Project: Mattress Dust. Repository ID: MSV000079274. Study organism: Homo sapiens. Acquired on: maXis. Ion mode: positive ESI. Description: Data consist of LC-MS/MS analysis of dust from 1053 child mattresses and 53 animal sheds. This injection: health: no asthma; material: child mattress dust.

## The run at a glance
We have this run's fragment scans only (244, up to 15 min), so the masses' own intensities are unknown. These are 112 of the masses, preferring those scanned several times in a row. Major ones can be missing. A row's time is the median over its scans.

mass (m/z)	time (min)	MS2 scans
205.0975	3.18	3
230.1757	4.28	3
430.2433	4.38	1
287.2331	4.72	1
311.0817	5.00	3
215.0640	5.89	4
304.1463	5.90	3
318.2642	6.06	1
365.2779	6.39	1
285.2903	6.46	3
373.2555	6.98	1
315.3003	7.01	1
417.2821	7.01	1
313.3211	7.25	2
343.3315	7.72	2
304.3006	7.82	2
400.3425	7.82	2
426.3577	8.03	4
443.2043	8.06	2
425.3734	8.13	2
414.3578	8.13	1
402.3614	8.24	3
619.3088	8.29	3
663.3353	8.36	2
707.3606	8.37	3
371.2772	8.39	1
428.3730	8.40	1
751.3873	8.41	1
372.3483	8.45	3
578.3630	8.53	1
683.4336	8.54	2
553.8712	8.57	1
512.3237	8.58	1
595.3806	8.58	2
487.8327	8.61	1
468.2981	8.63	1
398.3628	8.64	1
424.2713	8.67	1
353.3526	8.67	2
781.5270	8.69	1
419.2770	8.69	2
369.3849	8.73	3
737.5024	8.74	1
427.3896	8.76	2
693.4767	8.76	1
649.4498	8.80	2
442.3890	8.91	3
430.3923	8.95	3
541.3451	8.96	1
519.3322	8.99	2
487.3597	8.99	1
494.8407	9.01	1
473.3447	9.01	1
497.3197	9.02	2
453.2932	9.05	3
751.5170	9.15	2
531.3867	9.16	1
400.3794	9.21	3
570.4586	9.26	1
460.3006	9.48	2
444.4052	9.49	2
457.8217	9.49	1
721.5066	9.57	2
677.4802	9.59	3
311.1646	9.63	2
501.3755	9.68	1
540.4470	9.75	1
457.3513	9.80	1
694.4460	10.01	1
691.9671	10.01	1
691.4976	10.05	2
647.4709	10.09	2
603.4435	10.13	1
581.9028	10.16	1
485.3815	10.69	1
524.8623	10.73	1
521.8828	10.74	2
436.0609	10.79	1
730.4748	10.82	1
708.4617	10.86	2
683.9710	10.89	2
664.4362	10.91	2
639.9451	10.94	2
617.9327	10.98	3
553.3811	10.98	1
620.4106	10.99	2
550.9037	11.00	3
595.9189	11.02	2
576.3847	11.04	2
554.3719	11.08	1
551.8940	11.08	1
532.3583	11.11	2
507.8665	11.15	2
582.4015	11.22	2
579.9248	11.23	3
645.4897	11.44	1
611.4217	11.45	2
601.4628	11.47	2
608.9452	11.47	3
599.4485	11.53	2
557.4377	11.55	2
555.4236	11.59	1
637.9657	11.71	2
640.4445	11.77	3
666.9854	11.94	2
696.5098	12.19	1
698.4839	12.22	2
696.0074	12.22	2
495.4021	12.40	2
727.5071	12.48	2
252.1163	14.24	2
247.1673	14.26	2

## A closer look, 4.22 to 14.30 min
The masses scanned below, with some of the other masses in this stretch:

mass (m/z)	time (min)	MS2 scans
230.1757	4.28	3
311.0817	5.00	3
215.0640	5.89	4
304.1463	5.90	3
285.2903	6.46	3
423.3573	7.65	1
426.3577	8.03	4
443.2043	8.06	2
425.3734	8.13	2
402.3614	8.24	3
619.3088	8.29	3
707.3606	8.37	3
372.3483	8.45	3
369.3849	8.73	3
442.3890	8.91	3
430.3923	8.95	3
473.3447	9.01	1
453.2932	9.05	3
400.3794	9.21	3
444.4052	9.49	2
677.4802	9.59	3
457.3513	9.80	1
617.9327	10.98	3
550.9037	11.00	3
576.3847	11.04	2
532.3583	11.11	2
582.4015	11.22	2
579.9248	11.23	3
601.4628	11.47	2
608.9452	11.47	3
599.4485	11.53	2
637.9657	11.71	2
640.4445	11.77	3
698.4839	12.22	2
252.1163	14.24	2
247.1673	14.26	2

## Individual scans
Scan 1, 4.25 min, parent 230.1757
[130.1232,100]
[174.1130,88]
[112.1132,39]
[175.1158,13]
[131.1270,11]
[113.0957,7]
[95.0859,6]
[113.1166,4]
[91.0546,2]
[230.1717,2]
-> [M+H]+ of C12H23NO3; best candidate, uncertain: Icaridin, CCC(C)OC(=O)N1CCCCC1CCO. Likely class: Piperidines.
Peaks: 174.1130 C8H16NO3+ (C4H8 lost) | 130.1232 C7H16NO+ | 113.0957 C7H13O+ | 112.1132 C7H14N+ | 95.0859 C7H11+
Ranked candidates for C12H23NO3 [M+H]+: 67% Icaridin, CCC(C)OC(=O)N1CCCCC1CCO | 33% something else

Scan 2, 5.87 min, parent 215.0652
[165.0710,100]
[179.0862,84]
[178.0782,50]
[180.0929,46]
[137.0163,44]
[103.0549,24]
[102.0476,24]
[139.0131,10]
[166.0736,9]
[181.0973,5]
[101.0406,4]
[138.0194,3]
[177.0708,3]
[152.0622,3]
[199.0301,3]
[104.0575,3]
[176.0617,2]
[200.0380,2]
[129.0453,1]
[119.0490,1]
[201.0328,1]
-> Ion C14H12Cl+, likely [M+H]+ of C14H11Cl; structure open.
Peaks: 179.0862 C14H11+ (HCl lost) | 165.0710 C13H9+ (CH3Cl lost) | 137.0163 C8H6Cl+ (C6H6 lost) | 103.0549 C8H7+

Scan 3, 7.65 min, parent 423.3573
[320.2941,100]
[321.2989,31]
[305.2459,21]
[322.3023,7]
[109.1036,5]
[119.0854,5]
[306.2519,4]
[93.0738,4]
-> [M+H]+ of C25H46N2O3; a weak lead is CCCCCC=CCC=CCCCCCCCC(=O)NCCC[N+](C)(C)CC(=O)[O-] or something close to it.
Peaks: 320.2941 C21H38NO+ | 305.2459 C20H33O2+ | 119.0854 C9H11+

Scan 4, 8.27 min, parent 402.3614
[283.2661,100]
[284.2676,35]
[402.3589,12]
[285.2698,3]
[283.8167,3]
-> Best ion formula, uncertain: C23H48NO4+.
Peaks: 402.3589 C23H48NO4+ (precursor) | 283.2661 C18H35O2+
Ranked candidates for C23H48NO4 [M]+: 47% 2-hexadecanoyloxyethyl-bis(2-hydroxyethyl)-methylazanium, CCCCCCCCCCCCCCCC(=O)OCC[N+](C)(CCO)CCO | 53% something else

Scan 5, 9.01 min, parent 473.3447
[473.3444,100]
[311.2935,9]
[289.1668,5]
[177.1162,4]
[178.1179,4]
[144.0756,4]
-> Ion C24H50NaO7+, likely [M+Na]+ of C24H50O7; structure open. Likely class: Organooxygen compounds. Another ion of the same compound would help confirm this.
Peaks: 473.3444 C24H50NaO7+ (precursor) | 311.2935 C20H39O2+

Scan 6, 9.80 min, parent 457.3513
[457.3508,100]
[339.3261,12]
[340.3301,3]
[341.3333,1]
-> Ion C24H50NaO6+, likely [M+Na]+ of C24H50O6; structure open. Another ion of the same compound would help confirm this.
Peaks: 457.3508 C24H50NaO6+ (precursor) | 339.3261 C22H43O2+

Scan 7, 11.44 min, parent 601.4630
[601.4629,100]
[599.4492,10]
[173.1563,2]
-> The ion is C32H66NaO8+. Another ion of the same compound would help confirm this.

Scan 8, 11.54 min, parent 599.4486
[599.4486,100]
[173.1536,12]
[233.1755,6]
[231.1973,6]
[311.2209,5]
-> Ion C32H64NaO8+, likely [M+Na]+ of C32H64O8; structure open. Another ion of the same compound would help confirm this.
Peaks: 599.4486 C32H64NaO8+ (precursor) | 233.1755 C12H25O4+ | 231.1973 C13H27O3+ | 173.1536 C10H21O2+

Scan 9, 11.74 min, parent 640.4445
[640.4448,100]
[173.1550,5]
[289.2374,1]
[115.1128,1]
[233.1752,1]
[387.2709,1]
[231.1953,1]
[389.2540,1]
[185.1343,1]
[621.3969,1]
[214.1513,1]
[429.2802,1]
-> Formula candidates: C35H62NO9+, score 0.19. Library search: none.

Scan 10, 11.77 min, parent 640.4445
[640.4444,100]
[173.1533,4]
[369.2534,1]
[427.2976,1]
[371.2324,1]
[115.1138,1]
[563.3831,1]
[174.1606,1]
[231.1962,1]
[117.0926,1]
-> Fragments with one fitting formula: 174.1606 C8H20N3O+, 117.0926 C6H13O2+. Formula candidates: C35H62NO9+, score 0.09. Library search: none.

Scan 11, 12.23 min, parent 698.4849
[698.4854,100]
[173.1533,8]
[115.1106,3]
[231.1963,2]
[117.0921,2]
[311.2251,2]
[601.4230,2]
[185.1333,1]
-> Formula candidates: C38H68NO10+, score 0.14. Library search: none.

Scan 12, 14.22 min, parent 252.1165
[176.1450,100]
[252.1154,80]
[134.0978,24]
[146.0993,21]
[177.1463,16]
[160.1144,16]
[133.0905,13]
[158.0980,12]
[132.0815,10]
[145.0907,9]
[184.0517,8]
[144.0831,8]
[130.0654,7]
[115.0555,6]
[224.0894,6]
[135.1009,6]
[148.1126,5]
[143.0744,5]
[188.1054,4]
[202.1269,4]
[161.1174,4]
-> Formula candidates: C12H18N3OS+, score 0.29. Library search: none.

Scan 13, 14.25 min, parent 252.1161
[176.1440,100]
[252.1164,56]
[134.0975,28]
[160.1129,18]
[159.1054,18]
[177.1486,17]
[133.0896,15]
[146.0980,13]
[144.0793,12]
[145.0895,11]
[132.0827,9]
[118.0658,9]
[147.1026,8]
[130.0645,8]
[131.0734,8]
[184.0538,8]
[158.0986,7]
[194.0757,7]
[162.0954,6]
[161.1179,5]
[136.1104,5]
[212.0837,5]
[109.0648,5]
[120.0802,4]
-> Formula candidates: C12H18N3OS+, score 0.39. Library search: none.

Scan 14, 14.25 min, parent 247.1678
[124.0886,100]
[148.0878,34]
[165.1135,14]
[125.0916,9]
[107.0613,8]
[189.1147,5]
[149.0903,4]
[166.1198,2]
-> Best ion formula, uncertain: C12H19N6+.
Peaks: 189.1147 C10H13N4+ (C2H6N2 lost) | 165.1135 C8H13N4+ (C4H6N2 lost) | 148.0878 C8H10N3+ (C4H9N3 lost) | 124.0886 C6H10N3+ | 107.0613 C6H7N2+

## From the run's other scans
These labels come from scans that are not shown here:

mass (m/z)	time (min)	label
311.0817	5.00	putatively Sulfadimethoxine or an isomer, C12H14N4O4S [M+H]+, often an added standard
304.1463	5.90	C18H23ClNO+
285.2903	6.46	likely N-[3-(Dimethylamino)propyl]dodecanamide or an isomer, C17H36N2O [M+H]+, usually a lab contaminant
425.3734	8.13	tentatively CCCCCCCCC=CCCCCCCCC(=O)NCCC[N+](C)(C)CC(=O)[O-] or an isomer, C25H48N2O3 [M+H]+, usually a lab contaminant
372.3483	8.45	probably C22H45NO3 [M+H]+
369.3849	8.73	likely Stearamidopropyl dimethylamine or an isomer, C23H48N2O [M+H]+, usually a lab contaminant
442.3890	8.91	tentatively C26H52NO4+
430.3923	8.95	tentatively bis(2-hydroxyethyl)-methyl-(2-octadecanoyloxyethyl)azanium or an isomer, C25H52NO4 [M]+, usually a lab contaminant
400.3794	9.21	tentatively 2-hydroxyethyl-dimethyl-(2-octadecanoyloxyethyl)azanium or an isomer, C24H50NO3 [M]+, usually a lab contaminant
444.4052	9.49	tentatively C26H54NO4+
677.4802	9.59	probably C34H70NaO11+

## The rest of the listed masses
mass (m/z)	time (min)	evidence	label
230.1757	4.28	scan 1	tentatively Icaridin, C12H23NO3 [M+H]+
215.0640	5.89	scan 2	probably C14H11Cl [M+H]+
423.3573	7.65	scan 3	tentatively CCCCCC=CCC=CCCCCCCCC(=O)NCCC[N+](C)(C)CC(=O)[O-] or an isomer, C25H46N2O3 [M+H]+
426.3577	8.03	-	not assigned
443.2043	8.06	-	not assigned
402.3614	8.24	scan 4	tentatively C23H48NO4+
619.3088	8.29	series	probably a PEG-type polymer or detergent, one of a series 44.026 Da apart in neutral mass
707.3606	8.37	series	probably a PEG-type polymer or detergent, one of a series 44.026 Da apart in neutral mass
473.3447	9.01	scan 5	probably C24H50O7 [M+Na]+
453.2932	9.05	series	probably a PEG-type polymer or detergent, one of a series 44.026 Da apart in neutral mass
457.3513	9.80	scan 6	probably C24H50O6 [M+Na]+
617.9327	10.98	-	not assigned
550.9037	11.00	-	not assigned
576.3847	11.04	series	probably a PEG-type polymer or detergent, one of a series 44.026 Da apart in neutral mass
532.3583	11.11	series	probably a PEG-type polymer or detergent, one of a series 44.026 Da apart in neutral mass
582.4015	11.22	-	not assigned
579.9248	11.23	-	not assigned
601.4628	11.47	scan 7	probably C32H66NaO8+
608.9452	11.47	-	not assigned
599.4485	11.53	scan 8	probably C32H64O8 [M+Na]+
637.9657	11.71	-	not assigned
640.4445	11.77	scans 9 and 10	not assigned
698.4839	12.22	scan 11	not assigned
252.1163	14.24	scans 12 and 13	not assigned
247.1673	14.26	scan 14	tentatively C12H19N6+